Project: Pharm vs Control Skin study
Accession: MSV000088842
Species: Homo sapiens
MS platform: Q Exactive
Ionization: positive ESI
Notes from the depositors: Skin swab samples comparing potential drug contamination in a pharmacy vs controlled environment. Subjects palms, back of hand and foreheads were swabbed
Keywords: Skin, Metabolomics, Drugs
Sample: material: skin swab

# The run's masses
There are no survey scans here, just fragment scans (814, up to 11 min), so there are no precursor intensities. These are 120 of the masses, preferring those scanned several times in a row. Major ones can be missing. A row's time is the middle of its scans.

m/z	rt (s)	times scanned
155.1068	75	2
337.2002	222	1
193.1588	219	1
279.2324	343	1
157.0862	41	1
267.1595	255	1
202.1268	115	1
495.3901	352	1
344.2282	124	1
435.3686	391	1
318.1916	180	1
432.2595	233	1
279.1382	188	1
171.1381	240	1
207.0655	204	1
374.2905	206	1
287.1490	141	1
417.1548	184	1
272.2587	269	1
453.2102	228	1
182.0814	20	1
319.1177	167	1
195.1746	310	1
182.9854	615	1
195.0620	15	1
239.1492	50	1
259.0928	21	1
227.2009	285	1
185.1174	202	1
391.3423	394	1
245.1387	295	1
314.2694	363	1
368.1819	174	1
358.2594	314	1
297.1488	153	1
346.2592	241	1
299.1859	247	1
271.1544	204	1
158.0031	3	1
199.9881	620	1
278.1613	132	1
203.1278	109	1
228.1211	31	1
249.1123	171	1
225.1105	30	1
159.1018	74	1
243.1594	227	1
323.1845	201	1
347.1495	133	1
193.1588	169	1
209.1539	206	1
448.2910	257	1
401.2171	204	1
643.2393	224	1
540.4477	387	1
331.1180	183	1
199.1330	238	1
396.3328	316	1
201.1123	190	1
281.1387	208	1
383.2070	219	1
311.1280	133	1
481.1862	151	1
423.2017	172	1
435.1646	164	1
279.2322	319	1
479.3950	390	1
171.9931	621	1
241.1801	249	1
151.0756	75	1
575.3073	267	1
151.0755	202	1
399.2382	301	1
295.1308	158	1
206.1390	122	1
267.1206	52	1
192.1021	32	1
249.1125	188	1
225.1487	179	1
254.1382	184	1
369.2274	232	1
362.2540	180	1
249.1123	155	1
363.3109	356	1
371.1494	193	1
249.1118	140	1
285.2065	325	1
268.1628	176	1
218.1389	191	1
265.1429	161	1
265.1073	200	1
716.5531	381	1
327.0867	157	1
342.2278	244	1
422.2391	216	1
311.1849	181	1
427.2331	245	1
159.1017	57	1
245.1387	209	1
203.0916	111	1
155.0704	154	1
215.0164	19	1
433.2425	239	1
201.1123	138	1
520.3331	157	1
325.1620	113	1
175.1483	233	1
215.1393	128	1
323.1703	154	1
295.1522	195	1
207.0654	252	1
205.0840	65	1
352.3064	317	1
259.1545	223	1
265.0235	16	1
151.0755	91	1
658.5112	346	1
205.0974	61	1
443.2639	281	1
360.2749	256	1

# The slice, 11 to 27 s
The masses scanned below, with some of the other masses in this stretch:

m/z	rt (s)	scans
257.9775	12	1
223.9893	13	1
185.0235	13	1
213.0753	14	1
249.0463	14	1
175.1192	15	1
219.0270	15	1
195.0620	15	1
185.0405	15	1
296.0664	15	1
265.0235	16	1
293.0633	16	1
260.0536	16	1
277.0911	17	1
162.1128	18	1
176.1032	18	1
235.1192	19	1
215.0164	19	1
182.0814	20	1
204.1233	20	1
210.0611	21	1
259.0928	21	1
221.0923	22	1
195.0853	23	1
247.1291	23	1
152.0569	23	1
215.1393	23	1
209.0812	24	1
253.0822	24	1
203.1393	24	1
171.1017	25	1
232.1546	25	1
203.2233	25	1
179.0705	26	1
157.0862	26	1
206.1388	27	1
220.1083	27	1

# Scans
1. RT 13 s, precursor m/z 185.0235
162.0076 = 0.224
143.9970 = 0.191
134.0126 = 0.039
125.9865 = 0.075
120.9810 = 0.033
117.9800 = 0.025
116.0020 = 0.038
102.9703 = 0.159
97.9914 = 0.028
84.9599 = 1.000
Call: Reads as calcium adduct ion (CaC5H9N2O3+). Confidence 0.93.

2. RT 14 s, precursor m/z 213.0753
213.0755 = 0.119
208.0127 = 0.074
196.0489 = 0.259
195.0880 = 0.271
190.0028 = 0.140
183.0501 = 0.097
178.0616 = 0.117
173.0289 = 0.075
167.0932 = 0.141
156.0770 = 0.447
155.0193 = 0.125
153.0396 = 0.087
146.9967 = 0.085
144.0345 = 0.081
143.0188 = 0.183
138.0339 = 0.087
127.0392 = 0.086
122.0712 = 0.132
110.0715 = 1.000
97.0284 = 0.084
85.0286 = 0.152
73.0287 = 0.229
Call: Tentatively Arginine, NC(N)=NCCCC(N)C(=O)O (C6H14N4O2, [M+K]+). Confidence 0.64. Class: Carboxylic acids and derivatives. Another ion of the same compound would help confirm this.
Annotated peaks:
  73.0287 C3H5O2+
  85.0286 C4H5O2+
  110.0715 C5H8N3+
  122.0712 C6H8N3+
  156.0770 C6H10N3O2+
  196.0489 C6H11KN3O2+ (loss of NH3)
  213.0755 C6H14KN4O2+ precursor

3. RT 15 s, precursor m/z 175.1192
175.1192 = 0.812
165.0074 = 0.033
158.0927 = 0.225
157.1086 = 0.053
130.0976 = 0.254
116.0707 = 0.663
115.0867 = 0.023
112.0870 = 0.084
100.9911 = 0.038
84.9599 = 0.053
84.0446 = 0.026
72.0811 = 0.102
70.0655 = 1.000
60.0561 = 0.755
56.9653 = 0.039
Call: Comes out with scan 2, and together they fit one molecule, C6H14N4O2, as [M+K]+ there and [M+H]+ here. [M+H]+, C6H14N4O2, N=C(N)NCCCC(N)C(=O)O, Arginine [level 2]. Belongs to Carboxylic acids and derivatives.
Annotated peaks:
  70.0655 C4H8N+
  72.0811 C4H10N+
  112.0870 C5H10N3+ (loss of CH5NO2)
  115.0867 C5H11N2O+ (loss of CH4N2O)
  116.0707 C5H10NO2+ (*CCCC(N)C(=O)O)
  130.0976 C5H12N3O+ (loss of CH3NO)
  157.1086 C6H13N4O+ (loss of H2O)
  158.0927 C6H12N3O2+ (loss of NH3)
  175.1192 C6H15N4O2+ precursor

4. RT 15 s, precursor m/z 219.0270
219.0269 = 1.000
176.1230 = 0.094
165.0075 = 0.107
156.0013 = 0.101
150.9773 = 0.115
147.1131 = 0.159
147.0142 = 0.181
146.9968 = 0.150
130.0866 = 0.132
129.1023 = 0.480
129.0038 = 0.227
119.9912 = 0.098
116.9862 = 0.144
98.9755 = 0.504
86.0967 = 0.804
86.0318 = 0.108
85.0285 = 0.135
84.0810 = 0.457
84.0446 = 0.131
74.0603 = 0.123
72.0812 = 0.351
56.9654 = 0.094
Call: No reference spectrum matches. Formula: undetermined. Small ions: 85.0285 C4H5O2+, 84.0446 C4H6NO+, 74.0603 C3H8NO+.

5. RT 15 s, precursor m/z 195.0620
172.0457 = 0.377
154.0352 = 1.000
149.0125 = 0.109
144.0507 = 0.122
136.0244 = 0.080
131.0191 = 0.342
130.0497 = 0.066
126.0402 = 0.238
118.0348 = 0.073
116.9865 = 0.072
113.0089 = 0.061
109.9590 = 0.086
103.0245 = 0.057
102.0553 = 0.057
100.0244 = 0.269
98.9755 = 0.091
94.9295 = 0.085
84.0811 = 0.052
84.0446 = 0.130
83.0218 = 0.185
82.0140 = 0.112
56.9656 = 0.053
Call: Ion formula probably C6H15N2OS2+. This spectrum alone may not be enough to confirm it.

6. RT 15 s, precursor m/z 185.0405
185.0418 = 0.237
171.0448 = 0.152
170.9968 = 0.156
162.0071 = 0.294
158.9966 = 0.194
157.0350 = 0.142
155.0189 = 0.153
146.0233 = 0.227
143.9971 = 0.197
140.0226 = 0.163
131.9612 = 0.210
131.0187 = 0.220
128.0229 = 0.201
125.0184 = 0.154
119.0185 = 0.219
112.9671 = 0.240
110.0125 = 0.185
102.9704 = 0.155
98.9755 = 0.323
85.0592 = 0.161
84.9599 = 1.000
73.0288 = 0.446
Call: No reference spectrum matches. Formula: undetermined. Mass differences fit C2H4O2 to 125.0184. Small ions: 73.0288 C3H5O2+.

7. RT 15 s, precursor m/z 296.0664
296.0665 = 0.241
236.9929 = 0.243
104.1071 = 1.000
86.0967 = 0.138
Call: Likely Glycero-3-phosphocholine, C[N+](C)(C)CCOP(=O)([O-])OCC(O)CO (C8H20NO6P, [M+K]+). Confidence 0.87. Class: Glycerophospholipids.
Chance of each structure for C8H20NO6P [M+K]+:
  Glycero-3-phosphocholine, C[N+](C)(C)CCOP(=O)([O-])OCC(O)CO 87%
  not listed 13%
Annotated peaks:
  86.0967 C5H12N+
  104.1071 C5H14NO+ choline
  236.9929 C5H11KO6P+ (*CCOP(=O)([O-])OCC(O)CO)
  296.0665 C8H20KNO6P+ precursor

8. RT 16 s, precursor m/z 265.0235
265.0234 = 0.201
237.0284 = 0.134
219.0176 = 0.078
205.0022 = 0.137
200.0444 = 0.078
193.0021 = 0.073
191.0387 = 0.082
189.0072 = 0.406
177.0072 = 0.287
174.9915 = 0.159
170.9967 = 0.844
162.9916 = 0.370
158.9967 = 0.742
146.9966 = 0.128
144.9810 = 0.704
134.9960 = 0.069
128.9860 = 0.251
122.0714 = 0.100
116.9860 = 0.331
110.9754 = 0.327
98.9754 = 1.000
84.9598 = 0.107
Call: Reads as calcium adduct ion (CaC7H13O8+). Confidence 0.97.

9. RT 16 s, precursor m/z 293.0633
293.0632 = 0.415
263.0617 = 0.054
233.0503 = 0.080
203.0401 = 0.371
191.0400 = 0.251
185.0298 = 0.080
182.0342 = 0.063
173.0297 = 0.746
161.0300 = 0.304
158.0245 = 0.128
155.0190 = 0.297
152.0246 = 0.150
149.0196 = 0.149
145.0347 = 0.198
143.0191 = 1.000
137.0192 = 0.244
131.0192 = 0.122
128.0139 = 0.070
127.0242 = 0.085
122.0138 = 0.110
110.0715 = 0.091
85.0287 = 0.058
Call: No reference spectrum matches. Formula candidates: C7H18O10P+ 0.28. Small ions: 110.0715 C5H8N3+, 85.0287 C4H5O2+.

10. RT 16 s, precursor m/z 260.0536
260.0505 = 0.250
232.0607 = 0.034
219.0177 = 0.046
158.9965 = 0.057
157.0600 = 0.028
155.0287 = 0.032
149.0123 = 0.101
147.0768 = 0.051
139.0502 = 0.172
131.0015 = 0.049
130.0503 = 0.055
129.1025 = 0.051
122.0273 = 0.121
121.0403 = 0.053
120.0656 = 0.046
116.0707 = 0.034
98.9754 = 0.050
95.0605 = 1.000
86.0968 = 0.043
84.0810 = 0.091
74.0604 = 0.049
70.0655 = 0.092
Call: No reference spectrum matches. Formula: undetermined. Small ions: 139.0502 C6H7N2O2+, 130.0503 C5H8NO3+, 95.0605 C5H7N2+, 70.0655 C4H8N+.

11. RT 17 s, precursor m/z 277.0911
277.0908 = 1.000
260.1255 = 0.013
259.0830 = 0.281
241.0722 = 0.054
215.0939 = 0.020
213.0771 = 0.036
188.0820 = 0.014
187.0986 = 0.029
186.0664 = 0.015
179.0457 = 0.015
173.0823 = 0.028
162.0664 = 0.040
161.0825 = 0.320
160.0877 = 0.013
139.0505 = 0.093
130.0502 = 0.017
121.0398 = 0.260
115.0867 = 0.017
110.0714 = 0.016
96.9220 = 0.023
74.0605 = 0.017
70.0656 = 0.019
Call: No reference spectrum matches. Formula: undetermined. Small ions: 161.0825 C8H9N4+, 139.0505 C6H7N2O2+, 130.0502 C5H8NO3+, 115.0867 C5H11N2O+, 110.0714 C5H8N3+, 74.0605 C3H8NO+, 70.0656 C4H8N+.

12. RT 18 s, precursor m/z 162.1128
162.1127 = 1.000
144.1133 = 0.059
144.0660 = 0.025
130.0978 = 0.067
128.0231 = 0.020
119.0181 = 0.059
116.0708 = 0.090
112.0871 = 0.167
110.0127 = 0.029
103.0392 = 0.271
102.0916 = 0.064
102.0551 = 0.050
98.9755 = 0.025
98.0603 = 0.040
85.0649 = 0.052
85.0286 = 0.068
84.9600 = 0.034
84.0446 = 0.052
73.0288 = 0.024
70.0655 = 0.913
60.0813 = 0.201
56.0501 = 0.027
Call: The ion is C7H16NO3+. Confidence 1.00.
Annotated peaks:
  60.0813 C3H10N+
  70.0655 C4H8N+ (loss of C3H8O3)
  84.0446 C4H6NO+
  85.0286 C4H5O2+
  85.0649 C5H9O+ (loss of C2H7NO2)
  98.0603 C5H8NO+
  102.0551 C4H8NO2+ (loss of C3H8O)
  102.0916 C5H12NO+ (loss of C2H4O2)
  103.0392 C4H7O3+ (loss of C3H9N)
  116.0708 C5H10NO2+ (loss of C2H6O)
  162.1127 C7H16NO3+ precursor

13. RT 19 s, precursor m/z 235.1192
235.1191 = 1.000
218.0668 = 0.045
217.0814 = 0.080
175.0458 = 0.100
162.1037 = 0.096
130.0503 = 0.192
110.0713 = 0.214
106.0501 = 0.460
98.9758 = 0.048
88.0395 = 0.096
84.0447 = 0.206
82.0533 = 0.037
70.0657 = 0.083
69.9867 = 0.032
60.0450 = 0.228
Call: The ion is C11H15N4O2+. Confidence 1.00. Class: Carboxylic acids and derivatives.
Annotated peaks:
  60.0450 C2H6NO+
  70.0657 C4H8N+
  84.0447 C4H6NO+
  88.0395 C3H6NO2+
  110.0713 C5H8N3+
  162.1037 C9H12N3+ (loss of C2H3NO2)
  235.1191 C11H15N4O2+ precursor

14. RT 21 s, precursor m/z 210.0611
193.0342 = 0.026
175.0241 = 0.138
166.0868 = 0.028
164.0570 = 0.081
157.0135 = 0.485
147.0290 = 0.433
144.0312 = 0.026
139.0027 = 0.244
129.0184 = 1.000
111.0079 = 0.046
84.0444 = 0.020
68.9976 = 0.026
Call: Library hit: Citric acid; C6H8O7; [M+NH4]+; O=C(O)CC(O)(CC(=O)O)C(=O)O. Belongs to Carboxylic acids and derivatives.
Annotated peaks:
  68.9976 C3HO2+
  111.0079 C5H3O3+
  129.0184 C5H5O4+
  147.0290 C5H7O5+ (loss of CH5NO2)
  157.0135 C6H5O5+ (loss of 2 H2O + NH3)
  175.0241 C6H7O6+ (loss of H2O + NH3)
  193.0342 C6H9O7+ (loss of NH3)

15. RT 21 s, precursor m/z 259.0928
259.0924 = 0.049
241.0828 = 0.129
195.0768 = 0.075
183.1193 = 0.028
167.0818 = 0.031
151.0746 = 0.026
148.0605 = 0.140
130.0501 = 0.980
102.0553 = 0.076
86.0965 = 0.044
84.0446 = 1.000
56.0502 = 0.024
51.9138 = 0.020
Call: The ion is C10H15N2O6+. Confidence 1.00. Class: Carboxylic acids and derivatives.
Annotated peaks:
  84.0446 C4H6NO+
  86.0965 C5H12N+
  102.0553 C4H8NO2+
  130.0501 C5H8NO3+
  148.0605 C5H10NO4+
  195.0768 C9H11N2O3+ (loss of CH2O2 + H2O)
  241.0828 C10H13N2O5+ (loss of H2O)
  259.0924 C10H15N2O6+ precursor

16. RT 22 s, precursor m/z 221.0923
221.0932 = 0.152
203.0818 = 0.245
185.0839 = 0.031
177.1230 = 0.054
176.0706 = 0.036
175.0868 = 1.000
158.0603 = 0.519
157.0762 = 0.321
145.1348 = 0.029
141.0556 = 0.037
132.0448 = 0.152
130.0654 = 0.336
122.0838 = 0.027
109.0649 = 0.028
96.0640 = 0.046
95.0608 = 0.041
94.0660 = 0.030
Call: Tentatively Oxindolylalanine, NC(CC1C(=O)Nc2ccccc21)C(=O)O (C11H12N2O3, [M+H]+). Confidence 0.63. Class: Indoles and derivatives.
Chance of each structure for C11H12N2O3 [M+H]+:
  Oxindolylalanine, NC(CC1C(=O)Nc2ccccc21)C(=O)O 63%
  O=C(O)C1CC2c3ccccc3NOC2N1 4%
  2-(3-amino-2-oxo-3,4-dihydro-1H-quinolin-4-yl)acetic acid, NC1C(=O)Nc2ccccc2C1CC(=O)O 4%
  O=C(O)C1CC2(O)c3ccccc3NC2N1 3%
  not listed 26%
Annotated peaks:
  95.0608 C5H7N2+
  130.0654 C9H8N+ (loss of C2H5NO3)
  132.0448 C8H6NO+ (loss of C3H7NO2)
  157.0762 C10H9N2+ (loss of CH2O2 + H2O)
  158.0603 C10H8NO+ (loss of CH5NO2)
  175.0868 C10H11N2O+ (loss of CH2O2)
  203.0818 C11H11N2O2+ (loss of H2O)
  221.0932 C11H13N2O3+ precursor

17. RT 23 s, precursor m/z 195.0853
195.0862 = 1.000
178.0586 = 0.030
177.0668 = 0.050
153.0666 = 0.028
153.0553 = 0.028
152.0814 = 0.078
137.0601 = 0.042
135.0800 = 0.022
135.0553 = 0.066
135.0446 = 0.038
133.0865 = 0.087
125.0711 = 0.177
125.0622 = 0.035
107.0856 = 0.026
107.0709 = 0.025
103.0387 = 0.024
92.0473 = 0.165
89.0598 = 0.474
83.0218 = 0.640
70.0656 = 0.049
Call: Likely formula C6H12N4O2 ([M+Na]+, ion C6H12N4NaO2+). Confidence 0.73.
Chance of each structure for C6H12N4O2 [M+Na]+:
  NC(=O)NC1CCCN1C(N)=O (in silico) 16%
  Crotonylidene diurea, CC1CC(NC(N)=O)NC(=O)N1 10%
  not listed 74%
Annotated peaks:
  70.0656 C4H8N+
  89.0598 C4H9O2+
  92.0473 C4H7NNa+
  125.0711 C6H9N2O+ (loss of H3N2NaO)
  178.0586 C6H9N3NaO2+ (loss of NH3)
  195.0862 C6H12N4NaO2+ precursor

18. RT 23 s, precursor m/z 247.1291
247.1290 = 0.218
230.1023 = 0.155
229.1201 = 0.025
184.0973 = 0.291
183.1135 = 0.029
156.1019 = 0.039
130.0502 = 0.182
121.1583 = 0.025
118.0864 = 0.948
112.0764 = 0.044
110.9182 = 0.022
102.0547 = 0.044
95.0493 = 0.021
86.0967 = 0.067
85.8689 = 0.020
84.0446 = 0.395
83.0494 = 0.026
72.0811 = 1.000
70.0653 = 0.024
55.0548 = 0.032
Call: Likely gamma-glutamylvaline, CC(C)C(NC(=O)CCC(N)C(=O)O)C(=O)O (C10H18N2O5, [M+H]+). Confidence 0.70. Class: Carboxylic acids and derivatives.
Chance of each structure for C10H18N2O5 [M+H]+:
  gamma-glutamylvaline, CC(C)C(NC(=O)CCC(N)C(=O)O)C(=O)O 70%
  2-amino-5-[[(1S)-1-carboxybutyl]amino]-5-oxopentanoic acid, CCCC(NC(=O)CCC(N)C(=O)O)C(=O)O 4%
  not listed 26%
Annotated peaks:
  72.0811 C4H10N+ valine immonium
  84.0446 C4H6NO+
  86.0967 C5H12N+
  102.0547 C4H8NO2+ (*CCC(N)C(=O)O)
  112.0764 C6H10NO+
  118.0864 C5H12NO2+ (*NC(C(=O)O)C(C)C)
  130.0502 C5H8NO3+ (*C(=O)CCC(N)C(=O)O)
  184.0973 C9H14NO3+ (loss of CH5NO2)
  230.1023 C10H16NO5+ (loss of NH3)
  247.1290 C10H19N2O5+ precursor

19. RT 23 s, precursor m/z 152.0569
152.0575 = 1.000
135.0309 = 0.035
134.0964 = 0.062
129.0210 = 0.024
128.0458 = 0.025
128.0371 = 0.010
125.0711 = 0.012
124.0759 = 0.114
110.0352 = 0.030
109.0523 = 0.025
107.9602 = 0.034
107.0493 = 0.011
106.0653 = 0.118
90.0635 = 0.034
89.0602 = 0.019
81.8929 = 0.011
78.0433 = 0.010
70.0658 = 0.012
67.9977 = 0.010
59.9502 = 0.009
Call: The ion is C5H6N5O+.

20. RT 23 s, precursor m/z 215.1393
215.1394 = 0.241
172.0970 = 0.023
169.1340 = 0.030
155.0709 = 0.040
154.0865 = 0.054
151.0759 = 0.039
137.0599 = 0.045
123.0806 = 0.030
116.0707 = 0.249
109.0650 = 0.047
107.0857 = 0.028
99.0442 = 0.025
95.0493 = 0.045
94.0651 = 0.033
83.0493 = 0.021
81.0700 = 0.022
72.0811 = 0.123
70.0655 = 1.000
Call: Likely formula C10H18N2O3 ([M+H]+, ion C10H19N2O3+). Confidence 0.97. Class: Carboxylic acids and derivatives.
Chance of each structure for C10H18N2O3 [M+H]+:
  H-Pro-Val-OH, CC(C)C(NC(=O)C1CCCN1)C(=O)O 11%
  not listed 89%
Annotated peaks:
  70.0655 C4H8N+
  72.0811 C4H10N+
  95.0493 C6H7O+
  109.0650 C7H9O+
  116.0707 C5H10NO2+ (loss of C5H9NO)
  137.0599 C8H9O2+
  154.0865 C8H12NO2+ (loss of C2H7NO)
  155.0709 C8H11O3+ (loss of C2H8N2)
  215.1394 C10H19N2O3+ precursor

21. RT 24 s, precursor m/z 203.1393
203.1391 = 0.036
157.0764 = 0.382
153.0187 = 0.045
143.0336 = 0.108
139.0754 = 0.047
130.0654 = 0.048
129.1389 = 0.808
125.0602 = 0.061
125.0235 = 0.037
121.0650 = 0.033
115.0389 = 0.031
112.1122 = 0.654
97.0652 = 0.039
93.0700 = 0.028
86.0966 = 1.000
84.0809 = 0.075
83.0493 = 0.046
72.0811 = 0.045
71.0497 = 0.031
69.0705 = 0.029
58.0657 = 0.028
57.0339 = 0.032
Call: Likely formula C9H18N2O3 ([M+H]+, ion C9H19N2O3+). Confidence 0.74. Class: Carboxylic acids and derivatives.
Annotated peaks:
  72.0811 C4H10N+
  83.0493 C5H7O+
  84.0809 C5H10N+
  86.0966 C5H12N+
  112.1122 C7H14N+ (loss of C2H5NO3)
  125.0602 C7H9O2+
  129.1389 C7H17N2+ (loss of C2H2O3)
  139.0754 C8H11O2+
  203.1391 C9H19N2O3+ precursor

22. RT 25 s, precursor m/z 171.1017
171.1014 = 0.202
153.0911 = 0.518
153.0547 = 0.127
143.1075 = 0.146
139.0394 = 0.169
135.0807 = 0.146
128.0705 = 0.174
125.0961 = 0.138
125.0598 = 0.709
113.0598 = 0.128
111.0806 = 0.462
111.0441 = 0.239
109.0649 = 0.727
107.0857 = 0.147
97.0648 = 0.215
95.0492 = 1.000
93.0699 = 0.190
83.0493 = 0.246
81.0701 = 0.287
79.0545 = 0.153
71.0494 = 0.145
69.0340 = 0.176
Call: Likely formula C9H14O3 ([M+H]+, ion C9H15O3+). Confidence 0.85.
Annotated peaks:
  69.0340 C4H5O+
  71.0494 C4H7O+
  79.0545 C6H7+ (loss of C3H8O3)
  81.0701 C6H9+ (loss of C3H6O3)
  83.0493 C5H7O+ (loss of C4H8O2)
  93.0699 C7H9+ (loss of C2H6O3)
  95.0492 C6H7O+ (loss of C3H8O2)
  97.0648 C6H9O+ (loss of C3H6O2)
  107.0857 C8H11+ (loss of CH2O2 + H2O)
  109.0649 C7H9O+ (loss of C2H6O2)
  111.0441 C6H7O2+ (loss of C3H8O)
  111.0806 C7H11O+ (loss of C2H4O2)
  113.0598 C6H9O2+ (loss of C3H6O)
  125.0598 C7H9O2+ (loss of C2H6O)
  125.0961 C8H13O+ (loss of CH2O2)
  135.0807 C9H11O+ (loss of 2 H2O)
  143.1075 C8H15O2+ (loss of CO)
  153.0911 C9H13O2+ (loss of H2O)
  171.1014 C9H15O3+ precursor

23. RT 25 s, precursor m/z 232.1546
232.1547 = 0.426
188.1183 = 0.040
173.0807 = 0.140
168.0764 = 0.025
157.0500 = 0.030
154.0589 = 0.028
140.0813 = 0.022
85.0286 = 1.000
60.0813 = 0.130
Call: [M+H]+ of CAR 4:0, C11H21NO4 (rule-based lipid annotation).
Annotated peaks:
  60.0813 C3H10N+
  85.0286 C4H5O2+
  173.0807 C8H13O4+ (loss of C3H9N)
  232.1547 C11H22NO4+ precursor

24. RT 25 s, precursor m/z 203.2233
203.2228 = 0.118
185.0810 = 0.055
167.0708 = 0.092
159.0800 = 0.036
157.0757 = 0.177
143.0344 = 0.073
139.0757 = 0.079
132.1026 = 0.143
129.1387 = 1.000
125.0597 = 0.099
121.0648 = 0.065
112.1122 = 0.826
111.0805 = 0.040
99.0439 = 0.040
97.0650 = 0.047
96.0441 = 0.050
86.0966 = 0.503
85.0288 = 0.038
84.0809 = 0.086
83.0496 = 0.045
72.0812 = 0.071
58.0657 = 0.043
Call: Tentatively Spermine, NCCCNCCCCNCCCN (C10H26N4, [M+H]+). This spectrum alone may not be enough to confirm it. Confidence 0.59.
Chance of each structure for C10H26N4 [M+H]+:
  Spermine, NCCCNCCCCNCCCN 59%
  not listed 41%
Annotated peaks:
  58.0657 C3H8N+
  72.0812 C4H10N+
  84.0809 C5H10N+
  86.0966 C5H12N+
  129.1387 C7H17N2+ (loss of C3H10N2)
  203.2228 C10H27N4+ precursor

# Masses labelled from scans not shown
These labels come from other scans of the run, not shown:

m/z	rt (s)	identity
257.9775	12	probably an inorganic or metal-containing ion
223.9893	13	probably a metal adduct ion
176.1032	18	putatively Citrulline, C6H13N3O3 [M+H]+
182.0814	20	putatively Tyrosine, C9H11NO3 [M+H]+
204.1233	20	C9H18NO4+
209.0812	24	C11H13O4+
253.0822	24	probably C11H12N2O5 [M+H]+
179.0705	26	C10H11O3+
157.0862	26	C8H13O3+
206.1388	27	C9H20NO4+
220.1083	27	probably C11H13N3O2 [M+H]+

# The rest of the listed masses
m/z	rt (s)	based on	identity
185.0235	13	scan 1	probably a calcium adduct ion
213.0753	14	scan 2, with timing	probably [M+K]+ of the molecule that gives 175.1192 (putatively Arginine)
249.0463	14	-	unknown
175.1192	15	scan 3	putatively Arginine, C6H14N4O2 [M+H]+
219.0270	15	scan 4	unknown
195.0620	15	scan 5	tentatively C6H15N2OS2+
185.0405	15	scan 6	unknown
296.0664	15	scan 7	likely Glycero-3-phosphocholine, C8H20NO6P [M+K]+
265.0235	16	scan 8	probably a calcium adduct ion
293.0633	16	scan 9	unknown
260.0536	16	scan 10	unknown
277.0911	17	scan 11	unknown
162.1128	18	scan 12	C7H16NO3+
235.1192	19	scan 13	C11H15N4O2+
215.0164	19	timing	probably [M+Na]+ of the molecule that gives 210.0611 (putatively Citric acid)
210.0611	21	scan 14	putatively Citric acid, C6H8O7 [M+NH4]+
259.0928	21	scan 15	C10H15N2O6+
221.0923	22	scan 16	tentatively Oxindolylalanine, C11H12N2O3 [M+H]+
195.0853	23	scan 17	probably C6H12N4O2 [M+Na]+
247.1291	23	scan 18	likely gamma-glutamylvaline, C10H18N2O5 [M+H]+
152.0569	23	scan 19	probably C5H6N5O+
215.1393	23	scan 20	probably C10H18N2O3 [M+H]+
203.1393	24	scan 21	probably C9H18N2O3 [M+H]+
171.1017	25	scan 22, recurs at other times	probably C9H14O3 [M+H]+ (perhaps background, or a peak's tail)
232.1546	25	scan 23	CAR 4:0, C11H21NO4 [M+H]+
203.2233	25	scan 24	tentatively Spermine, C10H26N4 [M+H]+

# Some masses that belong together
- At 15 s, 2 masses probably come from one molecule, putatively Arginine (C6H14N4O2): 175.1192 [M+H]+ and 213.0753 [M+K]+.
- At 21 s, 2 masses probably come from one molecule, putatively Citric acid (C6H8O7): 210.0611 [M+NH4]+ and 215.0164 [M+Na]+.